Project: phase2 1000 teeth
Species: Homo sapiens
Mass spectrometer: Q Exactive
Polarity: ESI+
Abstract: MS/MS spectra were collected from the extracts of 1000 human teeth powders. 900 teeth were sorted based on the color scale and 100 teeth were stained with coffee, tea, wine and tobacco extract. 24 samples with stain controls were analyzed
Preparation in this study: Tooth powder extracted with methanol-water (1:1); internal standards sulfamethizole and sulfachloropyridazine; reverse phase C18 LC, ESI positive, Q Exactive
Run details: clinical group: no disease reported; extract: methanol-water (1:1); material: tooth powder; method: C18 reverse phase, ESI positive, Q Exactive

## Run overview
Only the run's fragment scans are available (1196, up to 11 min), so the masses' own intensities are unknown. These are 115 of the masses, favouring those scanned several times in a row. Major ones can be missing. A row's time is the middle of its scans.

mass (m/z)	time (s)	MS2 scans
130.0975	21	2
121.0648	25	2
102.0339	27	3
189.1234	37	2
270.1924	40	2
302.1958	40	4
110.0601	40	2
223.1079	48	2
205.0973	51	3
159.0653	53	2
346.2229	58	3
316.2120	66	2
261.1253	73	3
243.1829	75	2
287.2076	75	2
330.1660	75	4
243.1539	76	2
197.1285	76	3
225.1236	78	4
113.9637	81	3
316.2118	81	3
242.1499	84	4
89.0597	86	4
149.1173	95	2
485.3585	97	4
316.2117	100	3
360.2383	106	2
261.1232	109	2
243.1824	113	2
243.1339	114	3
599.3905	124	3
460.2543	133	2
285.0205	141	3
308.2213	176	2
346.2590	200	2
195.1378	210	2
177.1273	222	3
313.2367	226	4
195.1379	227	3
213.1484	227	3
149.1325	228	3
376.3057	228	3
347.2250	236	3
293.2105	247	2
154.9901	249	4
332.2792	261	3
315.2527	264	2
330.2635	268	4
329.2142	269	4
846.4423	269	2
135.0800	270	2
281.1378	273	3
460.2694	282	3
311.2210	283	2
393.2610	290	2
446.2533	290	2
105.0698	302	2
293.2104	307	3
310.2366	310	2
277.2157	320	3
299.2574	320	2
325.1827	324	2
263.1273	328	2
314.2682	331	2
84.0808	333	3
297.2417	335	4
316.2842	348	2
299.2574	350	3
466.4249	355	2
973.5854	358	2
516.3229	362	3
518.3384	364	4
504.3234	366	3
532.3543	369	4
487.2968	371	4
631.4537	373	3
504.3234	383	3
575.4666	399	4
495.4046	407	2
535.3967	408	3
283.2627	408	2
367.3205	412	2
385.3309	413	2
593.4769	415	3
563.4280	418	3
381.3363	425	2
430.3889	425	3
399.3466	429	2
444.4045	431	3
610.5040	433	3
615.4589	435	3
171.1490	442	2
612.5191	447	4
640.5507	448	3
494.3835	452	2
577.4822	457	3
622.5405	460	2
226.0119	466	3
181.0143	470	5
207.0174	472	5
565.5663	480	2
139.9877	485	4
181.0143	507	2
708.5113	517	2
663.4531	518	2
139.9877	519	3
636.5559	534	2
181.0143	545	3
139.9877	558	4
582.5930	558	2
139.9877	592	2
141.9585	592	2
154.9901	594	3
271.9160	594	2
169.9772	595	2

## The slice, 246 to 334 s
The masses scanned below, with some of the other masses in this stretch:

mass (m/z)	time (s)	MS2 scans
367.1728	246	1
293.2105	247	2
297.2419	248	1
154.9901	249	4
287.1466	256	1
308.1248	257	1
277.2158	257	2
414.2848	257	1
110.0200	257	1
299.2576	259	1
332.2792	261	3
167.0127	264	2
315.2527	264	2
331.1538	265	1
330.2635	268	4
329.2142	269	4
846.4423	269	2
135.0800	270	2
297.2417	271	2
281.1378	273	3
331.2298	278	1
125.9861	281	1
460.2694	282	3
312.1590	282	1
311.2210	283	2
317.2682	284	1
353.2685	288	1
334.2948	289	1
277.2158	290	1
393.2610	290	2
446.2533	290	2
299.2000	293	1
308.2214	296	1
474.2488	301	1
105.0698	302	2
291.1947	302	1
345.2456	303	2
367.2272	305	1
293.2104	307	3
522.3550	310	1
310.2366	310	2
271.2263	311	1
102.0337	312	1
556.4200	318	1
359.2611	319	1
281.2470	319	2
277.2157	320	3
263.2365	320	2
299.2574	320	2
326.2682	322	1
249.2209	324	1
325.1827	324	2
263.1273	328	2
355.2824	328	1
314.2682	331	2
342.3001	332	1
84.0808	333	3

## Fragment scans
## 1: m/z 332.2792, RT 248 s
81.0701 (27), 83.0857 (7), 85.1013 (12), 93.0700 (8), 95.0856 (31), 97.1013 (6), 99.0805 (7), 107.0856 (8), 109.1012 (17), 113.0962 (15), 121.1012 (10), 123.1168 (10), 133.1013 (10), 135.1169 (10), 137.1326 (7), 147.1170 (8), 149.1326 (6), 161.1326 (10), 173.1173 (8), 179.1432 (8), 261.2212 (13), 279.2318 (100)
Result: C18H38NO4+; most likely C18H34O4 as [M+NH4]+. No structure assigned.
Assigned peaks:
- 279.2318 C18H31O2+ (loss of 2 H2O + NH3)
- 261.2212 C18H29O+
- 179.1432 C12H19O+
- 173.1173 C9H17O3+
- 161.1326 C12H17+
- 149.1326 C11H17+
- 147.1170 C11H15+
- 137.1326 C10H17+
- 135.1169 C10H15+
- 133.1013 C10H13+
- 123.1168 C9H15+
- 121.1012 C9H13+
- 113.0962 C7H13O+
- 109.1012 C8H13+
- 107.0856 C8H11+
- 99.0805 C6H11O+
- 97.1013 C7H13+
- 95.0856 C7H11+
- 93.0700 C7H9+
- 85.1013 C6H13+
- 83.0857 C6H11+
- 81.0701 C6H9+

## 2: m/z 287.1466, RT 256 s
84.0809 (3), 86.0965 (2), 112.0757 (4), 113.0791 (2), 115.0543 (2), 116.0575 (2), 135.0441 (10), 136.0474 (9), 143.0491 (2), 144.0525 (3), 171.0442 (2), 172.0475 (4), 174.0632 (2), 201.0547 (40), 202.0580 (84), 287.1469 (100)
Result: Best ion formula, uncertain: C17H20NO3+. The selected precursor is its M+1 isotope peak.

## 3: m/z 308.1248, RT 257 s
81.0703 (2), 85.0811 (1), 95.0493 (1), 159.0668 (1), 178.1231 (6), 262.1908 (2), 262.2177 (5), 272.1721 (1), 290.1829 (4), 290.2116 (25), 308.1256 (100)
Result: Composition C17H19NNaO3+; not identified further. This ion alone may not settle the call.

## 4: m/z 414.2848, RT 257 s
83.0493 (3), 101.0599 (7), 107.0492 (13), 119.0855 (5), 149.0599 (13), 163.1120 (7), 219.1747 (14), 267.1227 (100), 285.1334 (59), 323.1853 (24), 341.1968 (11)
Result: Composition C22H40NO6+; not identified further. Much of the strong signal is not assigned to this ion.

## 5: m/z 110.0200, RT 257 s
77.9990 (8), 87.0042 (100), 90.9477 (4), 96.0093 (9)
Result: Likely inorganic or metal-containing ion.

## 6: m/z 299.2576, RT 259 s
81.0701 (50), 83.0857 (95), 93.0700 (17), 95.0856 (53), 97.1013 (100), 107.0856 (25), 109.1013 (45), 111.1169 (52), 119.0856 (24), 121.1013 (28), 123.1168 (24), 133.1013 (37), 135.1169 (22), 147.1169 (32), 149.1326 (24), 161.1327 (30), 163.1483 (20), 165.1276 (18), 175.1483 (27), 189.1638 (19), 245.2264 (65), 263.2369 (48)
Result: C18H35O3+; most likely C18H34O3 as [M+H]+. No structure assigned.
Assigned peaks:
- 263.2369 C18H31O+ (loss of 2 H2O)
- 245.2264 C18H29+ (loss of 3 H2O)
- 163.1483 C12H19+
- 161.1327 C12H17+
- 149.1326 C11H17+
- 147.1169 C11H15+
- 135.1169 C10H15+
- 133.1013 C10H13+
- 123.1168 C9H15+
- 121.1013 C9H13+
- 119.0856 C9H11+
- 111.1169 C8H15+
- 109.1013 C8H13+
- 107.0856 C8H11+
- 97.1013 C7H13+
- 95.0856 C7H11+
- 93.0700 C7H9+
- 83.0857 C6H11+
- 81.0701 C6H9+
Chance of each structure for C18H34O3 [M+H]+:
- FA 18:1+1O, CCCCCCCCC1OC1CCCCCCCC(=O)O (0.31)
- 10-Oxooctadecanoic acid, CCCCCCCCC(=O)CCCCCCCCC(=O)O (0.05)
- 12-Oxooctadecanoic acid, CCCCCCC(=O)CCCCCCCCCCC(=O)O (0.04)
- none of these (0.60)

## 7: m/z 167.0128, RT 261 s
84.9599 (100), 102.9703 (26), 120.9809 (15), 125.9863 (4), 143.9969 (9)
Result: Likely inorganic or metal-containing ion.

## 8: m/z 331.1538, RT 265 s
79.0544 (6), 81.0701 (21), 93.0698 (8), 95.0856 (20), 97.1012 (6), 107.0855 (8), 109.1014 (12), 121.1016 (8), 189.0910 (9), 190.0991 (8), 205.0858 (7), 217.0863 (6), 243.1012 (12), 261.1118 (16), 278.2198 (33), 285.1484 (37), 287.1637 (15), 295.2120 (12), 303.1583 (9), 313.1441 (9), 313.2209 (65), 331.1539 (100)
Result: Composition C19H23O5+; not identified further.
Assigned peaks:
- 331.1539 C19H23O5+ precursor
- 313.1441 C19H21O4+ (loss of H2O)
- 303.1583 C18H23O4+ (loss of CO)
- 287.1637 C18H23O3+ (loss of CO2)
- 285.1484 C18H21O3+ (loss of CH2O2)
- 261.1118 C15H17O4+ (loss of C4H6O)
- 243.1012 C15H15O3+ (loss of C4H8O2)
- 217.0863 C13H13O3+
- 205.0858 C12H13O3+
- 190.0991 C12H14O2+•
- 189.0910 C12H13O2+
- 121.1016 C9H13+
- 109.1014 C8H13+
- 107.0855 C8H11+
- 97.1012 C7H13+
- 95.0856 C7H11+
- 93.0698 C7H9+
- 81.0701 C6H9+
- 79.0544 C6H7+

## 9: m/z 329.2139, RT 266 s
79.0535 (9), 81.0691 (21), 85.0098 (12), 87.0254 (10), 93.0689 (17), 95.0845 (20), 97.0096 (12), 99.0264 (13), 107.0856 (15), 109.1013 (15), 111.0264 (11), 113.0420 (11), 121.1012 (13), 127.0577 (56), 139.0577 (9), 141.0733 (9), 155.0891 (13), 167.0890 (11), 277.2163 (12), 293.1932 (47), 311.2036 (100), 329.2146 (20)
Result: Best ion formula, uncertain: C18H33O3S+.
Assigned peaks:
- 329.2146 C18H33O3S+ precursor
- 311.2036 C18H31O2S+ (loss of H2O)
- 293.1932 C18H29OS+ (loss of 2 H2O)
- 277.2163 C18H29O2+
- 167.0890 C10H15S+
- 155.0891 C9H15S+
- 141.0733 C8H13S+
- 139.0577 C8H11S+
- 127.0577 C7H11S+
- 121.1012 C9H13+
- 113.0420 C6H9S+
- 111.0264 C6H7S+
- 109.1013 C8H13+
- 107.0856 C8H11+
- 99.0264 C5H7S+
- 87.0254 C4H7S+
- 85.0098 C4H5S+
- 81.0691 C6H9+
- 79.0535 C6H7+

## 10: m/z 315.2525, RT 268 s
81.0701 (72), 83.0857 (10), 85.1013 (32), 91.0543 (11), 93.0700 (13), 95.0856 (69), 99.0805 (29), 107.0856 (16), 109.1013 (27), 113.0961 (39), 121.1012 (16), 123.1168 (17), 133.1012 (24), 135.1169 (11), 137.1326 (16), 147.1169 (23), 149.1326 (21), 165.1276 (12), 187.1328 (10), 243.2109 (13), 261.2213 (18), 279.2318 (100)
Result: This mass peaks at the same time as that of scan 1, and the two masses fit one molecule, C18H34O4, as [M+NH4]+ there and [M+H]+ here. That would make the ion C18H35O4+.
Assigned peaks:
- 279.2318 C18H31O2+ (loss of 2 H2O)
- 261.2213 C18H29O+ (loss of 3 H2O)
- 243.2109 C18H27+
- 187.1328 C10H19O3+
- 165.1276 C11H17O+
- 149.1326 C11H17+
- 147.1169 C11H15+
- 137.1326 C10H17+
- 135.1169 C10H15+
- 133.1012 C10H13+
- 123.1168 C9H15+
- 121.1012 C9H13+
- 113.0961 C7H13O+
- 109.1013 C8H13+
- 107.0856 C8H11+
- 99.0805 C6H11O+
- 95.0856 C7H11+
- 93.0700 C7H9+
- 91.0543 C7H7+
- 85.1013 C6H13+
- 83.0857 C6H11+
- 81.0701 C6H9+

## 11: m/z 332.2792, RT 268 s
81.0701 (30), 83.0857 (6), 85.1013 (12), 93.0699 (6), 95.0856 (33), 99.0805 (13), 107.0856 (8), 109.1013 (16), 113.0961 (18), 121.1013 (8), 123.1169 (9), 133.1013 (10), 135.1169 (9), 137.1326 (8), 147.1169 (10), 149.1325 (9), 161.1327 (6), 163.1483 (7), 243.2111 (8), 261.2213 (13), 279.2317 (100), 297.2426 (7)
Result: C18H38NO4+; most likely C18H34O4 as [M+NH4]+. No structure assigned.
Assigned peaks:
- 297.2426 C18H33O3+ (loss of H2O + NH3)
- 279.2317 C18H31O2+ (loss of 2 H2O + NH3)
- 261.2213 C18H29O+
- 243.2111 C18H27+
- 163.1483 C12H19+
- 161.1327 C12H17+
- 149.1325 C11H17+
- 147.1169 C11H15+
- 137.1326 C10H17+
- 135.1169 C10H15+
- 133.1013 C10H13+
- 123.1169 C9H15+
- 121.1013 C9H13+
- 113.0961 C7H13O+
- 109.1013 C8H13+
- 107.0856 C8H11+
- 99.0805 C6H11O+
- 95.0856 C7H11+
- 93.0699 C7H9+
- 85.1013 C6H13+
- 83.0857 C6H11+
- 81.0701 C6H9+

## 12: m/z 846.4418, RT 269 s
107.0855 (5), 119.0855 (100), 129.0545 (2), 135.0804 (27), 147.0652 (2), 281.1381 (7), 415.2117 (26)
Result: Best ion formula, uncertain: C48H64NO12+. This ion alone may not settle the call.
Assigned peaks:
- 415.2117 C24H31O6+
- 281.1381 C15H21O5+
- 135.0804 C9H11O+
- 119.0855 C9H11+
- 107.0855 C8H11+

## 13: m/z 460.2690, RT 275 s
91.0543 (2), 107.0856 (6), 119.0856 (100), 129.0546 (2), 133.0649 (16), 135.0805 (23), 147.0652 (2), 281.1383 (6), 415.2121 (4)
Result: Tentatively N=C(N)c1ccc(OCCCC2CCN(CCCOc3ccc(C(=N)N)cc3)CC2)cc1 (C25H35N5O2, [M+Na]+). This scan alone may not settle the call.
Assigned peaks:
- 135.0805 C9H11O+
- 133.0649 C9H9O+
- 119.0856 C9H11+
- 107.0856 C8H11+
Chance of each structure for C25H35N5O2 [M+Na]+:
- N=C(N)c1ccc(OCCCC2CCN(CCCOc3ccc(C(=N)N)cc3)CC2)cc1 (0.60)
- none of these (0.40)

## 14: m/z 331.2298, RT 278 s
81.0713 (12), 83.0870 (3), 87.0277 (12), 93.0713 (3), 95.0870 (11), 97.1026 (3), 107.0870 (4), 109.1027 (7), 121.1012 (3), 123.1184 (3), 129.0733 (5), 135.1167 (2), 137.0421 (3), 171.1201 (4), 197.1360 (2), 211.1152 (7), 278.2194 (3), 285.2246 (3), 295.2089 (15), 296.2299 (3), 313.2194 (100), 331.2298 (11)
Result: Formula candidates: C18H35O3S+, score 0.45. Mass differences fit H2O to 313.2194, 2 H2O to 295.2089.

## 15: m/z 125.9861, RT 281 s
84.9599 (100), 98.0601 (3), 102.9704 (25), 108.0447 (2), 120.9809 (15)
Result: Likely calcium adduct ion: CaC3H4NO2+.

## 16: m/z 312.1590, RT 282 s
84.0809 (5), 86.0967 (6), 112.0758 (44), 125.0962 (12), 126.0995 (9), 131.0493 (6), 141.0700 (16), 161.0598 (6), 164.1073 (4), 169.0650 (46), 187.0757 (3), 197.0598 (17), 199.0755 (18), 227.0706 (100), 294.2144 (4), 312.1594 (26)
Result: Likely Piperettine, O=C(C=CC=CC=Cc1ccc2c(c1)OCO2)N1CCCCC1 (C19H21NO3, [M+H]+). Likely class: Benzodioxoles.
Assigned peaks:
- 312.1594 C19H22NO3+ precursor
- 227.0706 C14H11O3+ from *C(=O)C=CC=CC=Cc1ccc2c(c1)OCO2
- 199.0755 C13H11O2+ from *C=CC=CC=Cc1ccc2c(c1)OCO2
- 197.0598 C13H9O2+
- 169.0650 C12H9O+
- 164.1073 C10H14NO+ from *C=CC=CC(=O)N1CCCCC1
- 161.0598 C10H9O2+
- 141.0700 C11H9+
- 131.0493 C9H7O+
- 125.0962 C8H13O+
- 112.0758 C6H10NO+ from *C(=O)N1CCCCC1
- 86.0967 C5H12N+ from *N1CCCCC1
- 84.0809 C5H10N+ tetrahydropyridinium (piperidine type)
Chance of each structure for C19H21NO3 [M+H]+:
- Piperettine, O=C(C=CC=CC=Cc1ccc2c(c1)OCO2)N1CCCCC1 (0.71)
- none of these (0.29)

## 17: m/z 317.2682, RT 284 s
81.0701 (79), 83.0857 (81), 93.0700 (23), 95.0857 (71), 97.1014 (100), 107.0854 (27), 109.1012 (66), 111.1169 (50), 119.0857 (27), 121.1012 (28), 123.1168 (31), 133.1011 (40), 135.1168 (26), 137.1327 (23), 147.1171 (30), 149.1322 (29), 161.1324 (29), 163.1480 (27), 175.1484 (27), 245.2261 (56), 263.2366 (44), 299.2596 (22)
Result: C18H37O4+; most likely C18H36O4 as [M+H]+. No structure assigned.
Assigned peaks:
- 299.2596 C18H35O3+ (loss of H2O)
- 263.2366 C18H31O+ (loss of 3 H2O)
- 245.2261 C18H29+
- 163.1480 C12H19+
- 161.1324 C12H17+
- 149.1322 C11H17+
- 147.1171 C11H15+
- 137.1327 C10H17+
- 135.1168 C10H15+
- 133.1011 C10H13+
- 123.1168 C9H15+
- 121.1012 C9H13+
- 119.0857 C9H11+
- 111.1169 C8H15+
- 109.1012 C8H13+
- 107.0854 C8H11+
- 97.1014 C7H13+
- 95.0857 C7H11+
- 93.0700 C7H9+
- 83.0857 C6H11+
- 81.0701 C6H9+

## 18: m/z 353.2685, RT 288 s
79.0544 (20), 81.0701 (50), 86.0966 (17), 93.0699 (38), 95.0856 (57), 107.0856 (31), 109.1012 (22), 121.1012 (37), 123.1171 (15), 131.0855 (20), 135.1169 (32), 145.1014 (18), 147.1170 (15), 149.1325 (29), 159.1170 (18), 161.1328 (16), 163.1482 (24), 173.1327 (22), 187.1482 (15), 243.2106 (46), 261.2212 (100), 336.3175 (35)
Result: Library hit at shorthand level: MG 18:3 | C21H36O4 | [M+H]+.
Assigned peaks:
- 261.2212 C18H29O+ (loss of C3H8O3)
- 243.2106 C18H27+
- 187.1482 C14H19+
- 173.1327 C13H17+
- 163.1482 C12H19+
- 161.1328 C12H17+
- 159.1170 C12H15+
- 149.1325 C11H17+
- 147.1170 C11H15+
- 145.1014 C11H13+
- 135.1169 C10H15+
- 131.0855 C10H11+
- 123.1171 C9H15+
- 121.1012 C9H13+
- 109.1012 C8H13+
- 107.0856 C8H11+
- 95.0856 C7H11+
- 93.0699 C7H9+
- 81.0701 C6H9+
- 79.0544 C6H7+

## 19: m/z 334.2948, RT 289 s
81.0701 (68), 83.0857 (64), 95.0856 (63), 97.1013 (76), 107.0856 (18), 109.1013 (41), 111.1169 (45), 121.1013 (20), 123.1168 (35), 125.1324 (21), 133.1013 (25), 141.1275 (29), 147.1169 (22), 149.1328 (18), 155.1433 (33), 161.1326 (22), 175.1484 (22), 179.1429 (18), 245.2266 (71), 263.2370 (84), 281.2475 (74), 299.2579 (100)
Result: Likely 9,10-Dihydroxystearic acid, CCCCCCCCC(O)C(O)CCCCCCCC(=O)O or a close isomer (C18H36O4, [M+NH4]+).
Assigned peaks:
- 299.2579 C18H35O3+ (loss of H2O + NH3)
- 281.2475 C18H33O2+ (loss of 2 H2O + NH3)
- 263.2370 C18H31O+
- 245.2266 C18H29+
- 179.1429 C12H19O+
- 175.1484 C13H19+
- 161.1326 C12H17+
- 155.1433 C10H19O+
- 149.1328 C11H17+
- 147.1169 C11H15+
- 141.1275 C9H17O+
- 133.1013 C10H13+
- 125.1324 C9H17+
- 123.1168 C9H15+
- 121.1013 C9H13+
- 111.1169 C8H15+
- 109.1013 C8H13+
- 107.0856 C8H11+
- 97.1013 C7H13+
- 95.0856 C7H11+
- 83.0857 C6H11+
- 81.0701 C6H9+
Chance of each structure for C18H36O4 [M+NH4]+:
- 9,10-Dihydroxystearic acid, CCCCCCCCC(O)C(O)CCCCCCCC(=O)O (0.47)
- 9,18-dihydroxyoctadecanoic acid, O=C(O)CCCCCCCC(O)CCCCCCCCCO (0.05)
- 10,11-dihydroxy stearic acid, CCCCCCCC(O)C(O)CCCCCCCCC(=O)O (0.04)
- 10,18-dihydroxyoctadecanoic acid, O=C(O)CCCCCCCCC(O)CCCCCCCCO (0.04)
- 8,10-dihydroxyoctadecanoic acid, CCCCCCCCC(O)CC(O)CCCCCCC(=O)O (0.03)
- none of these (0.37)

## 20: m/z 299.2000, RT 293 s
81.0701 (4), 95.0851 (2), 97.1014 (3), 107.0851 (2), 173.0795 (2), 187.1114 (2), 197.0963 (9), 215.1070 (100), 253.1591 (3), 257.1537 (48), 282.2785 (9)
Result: C20H27O2+; most likely C20H26O2 as [M+H]+. No structure assigned.
Assigned peaks:
- 257.1537 C17H21O2+ (loss of C3H6)
- 215.1070 C14H15O2+ (loss of C6H12)
- 197.0963 C14H13O+
- 81.0701 C6H9+
Chance of each structure for C20H26O2 [M+H]+:
- Cc1cc(O)c(C(C)C)cc1-c1cc(C(C)C)c(O)cc1C (0.27)
- Cc1cc(O)c(-c2c(O)cc(C)cc2C(C)C)c(C(C)C)c1 (0.06)
- Cc1cc(-c2cc(C)cc(C(C)C)c2O)c(O)c(C(C)C)c1 (0.06)
- Cc1cc(-c2cc(C)c(O)cc2C(C)C)c(C(C)C)cc1O (0.05)
- Cc1cc(-c2cc(C)c(O)c(C(C)C)c2)cc(C(C)C)c1O (0.04)
- none of these (0.52)

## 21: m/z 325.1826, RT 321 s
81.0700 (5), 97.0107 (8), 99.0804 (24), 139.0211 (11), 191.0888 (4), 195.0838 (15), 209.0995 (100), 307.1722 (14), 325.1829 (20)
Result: Composition C18H29O3S+; not identified further.
Assigned peaks:
- 325.1829 C18H29O3S+ precursor
- 307.1722 C18H27O2S+ (loss of H2O)
- 209.0995 C12H17OS+
- 195.0838 C11H15OS+
- 139.0211 C7H7OS+
- 99.0804 C6H11O+
- 97.0107 C5H5S+
- 81.0700 C6H9+

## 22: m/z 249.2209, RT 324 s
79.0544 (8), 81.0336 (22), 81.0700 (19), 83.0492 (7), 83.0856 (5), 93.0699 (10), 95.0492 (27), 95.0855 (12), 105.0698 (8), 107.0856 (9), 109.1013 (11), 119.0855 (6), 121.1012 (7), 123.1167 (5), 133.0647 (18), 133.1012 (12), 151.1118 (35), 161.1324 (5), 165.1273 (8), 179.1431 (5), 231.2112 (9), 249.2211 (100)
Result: Composition C17H29O+; not identified further.
Assigned peaks:
- 249.2211 C17H29O+ precursor
- 231.2112 C17H27+ (loss of H2O)
- 179.1431 C12H19O+ (loss of C5H10)
- 165.1273 C11H17O+ (loss of C6H12)
- 161.1324 C12H17+ (loss of C5H12O)
- 151.1118 C10H15O+ (loss of C7H14)
- 133.1012 C10H13+
- 123.1167 C9H15+
- 121.1012 C9H13+
- 119.0855 C9H11+
- 109.1013 C8H13+
- 107.0856 C8H11+
- 105.0698 C8H9+
- 95.0855 C7H11+
- 95.0492 C6H7O+
- 93.0699 C7H9+
- 83.0856 C6H11+
- 83.0492 C5H7O+
- 81.0700 C6H9+
- 81.0336 C5H5O+
- 79.0544 C6H7+

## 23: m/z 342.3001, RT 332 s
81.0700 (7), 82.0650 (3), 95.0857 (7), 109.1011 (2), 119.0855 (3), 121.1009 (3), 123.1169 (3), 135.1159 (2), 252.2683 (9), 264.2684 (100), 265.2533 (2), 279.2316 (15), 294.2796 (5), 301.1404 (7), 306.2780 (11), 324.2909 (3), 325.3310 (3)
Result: Tentative: Cer 18:1;O2/2:0 (C20H39NO3, [M+H]+).
Assigned peaks:
- 324.2909 C20H38NO2+ (loss of H2O)
- 306.2780 C20H36NO+ (loss of 2 H2O)
- 294.2796 C19H36NO+ (loss of CH4O2)
- 264.2684 C18H34N+ (loss of C2H6O3)
- 252.2683 C17H34N+ (loss of C3H6O3)
- 121.1009 C9H13+

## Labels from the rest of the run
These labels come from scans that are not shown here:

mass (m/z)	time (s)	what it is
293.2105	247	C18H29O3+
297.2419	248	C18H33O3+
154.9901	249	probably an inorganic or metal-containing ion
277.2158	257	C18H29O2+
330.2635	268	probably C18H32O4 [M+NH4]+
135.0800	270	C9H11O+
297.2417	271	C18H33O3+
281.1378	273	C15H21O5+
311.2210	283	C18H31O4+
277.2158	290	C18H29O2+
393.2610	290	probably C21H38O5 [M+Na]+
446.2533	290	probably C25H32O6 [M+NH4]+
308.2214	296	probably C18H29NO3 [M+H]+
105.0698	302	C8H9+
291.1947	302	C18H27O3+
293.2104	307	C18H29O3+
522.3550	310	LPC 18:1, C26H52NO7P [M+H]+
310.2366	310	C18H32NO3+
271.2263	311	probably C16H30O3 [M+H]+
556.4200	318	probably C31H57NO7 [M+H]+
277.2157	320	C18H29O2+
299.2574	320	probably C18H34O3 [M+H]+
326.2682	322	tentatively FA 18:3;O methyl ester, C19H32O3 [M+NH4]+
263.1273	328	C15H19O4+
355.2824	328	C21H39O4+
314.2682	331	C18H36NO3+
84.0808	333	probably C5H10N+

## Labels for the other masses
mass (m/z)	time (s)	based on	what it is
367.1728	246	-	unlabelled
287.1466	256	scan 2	perhaps an isotope peak of C17H20NO3+
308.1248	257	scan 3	probably C17H19NNaO3+
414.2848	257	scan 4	probably C22H40NO6+ (the spectrum may be mixed)
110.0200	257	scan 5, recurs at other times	probably an inorganic or metal-containing ion (perhaps background, or a peak's tail)
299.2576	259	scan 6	probably C18H34O3 [M+H]+
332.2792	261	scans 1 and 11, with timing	probably [M+NH4]+ of the molecule that gives 315.2527 (C18H34O4)
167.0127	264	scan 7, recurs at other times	probably an inorganic or metal-containing ion (perhaps background, or a peak's tail)
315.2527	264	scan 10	probably C18H34O4 [M+H]+
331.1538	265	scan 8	C19H23O5+
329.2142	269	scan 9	tentatively C18H33O3S+
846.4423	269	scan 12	tentatively C48H64NO12+
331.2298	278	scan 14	unlabelled
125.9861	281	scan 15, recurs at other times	probably a calcium adduct ion (perhaps background, or a peak's tail)
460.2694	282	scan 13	tentatively N=C(N)c1ccc(OCCCC2CCN(CCCOc3ccc(C(=N)N)cc3)CC2)cc1, C25H35N5O2 [M+Na]+
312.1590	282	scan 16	likely Piperettine, C19H21NO3 [M+H]+
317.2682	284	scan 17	probably C18H36O4 [M+H]+
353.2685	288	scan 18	putatively MG 18:3, C21H36O4 [M+H]+
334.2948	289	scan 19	likely 9,10-Dihydroxystearic acid or an isomer, C18H36O4 [M+NH4]+
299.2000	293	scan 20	probably C20H26O2 [M+H]+
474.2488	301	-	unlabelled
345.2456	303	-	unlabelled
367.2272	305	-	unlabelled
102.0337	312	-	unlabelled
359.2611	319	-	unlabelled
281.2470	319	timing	probably [M+H-H2O]+ of the molecule that gives 299.2574 (C18H34O3)
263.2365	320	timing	probably [M+H-2H2O]+ of the molecule that gives 299.2574 (C18H34O3)
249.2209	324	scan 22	C17H29O+
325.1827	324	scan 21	C18H29O3S+
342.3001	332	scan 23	tentatively Cer 18:1;O2/2:0 or an isomer, C20H39NO3 [M+H]+

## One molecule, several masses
- At 264 s, 2 masses probably come from one molecule, C18H34O4: 315.2527 [M+H]+ and 332.2792 [M+NH4]+.
- At 320 s, 3 masses probably come from one molecule, C18H34O3: 299.2574 [M+H]+, 281.2470 [M+H-H2O]+ and 263.2365 [M+H-2H2O]+.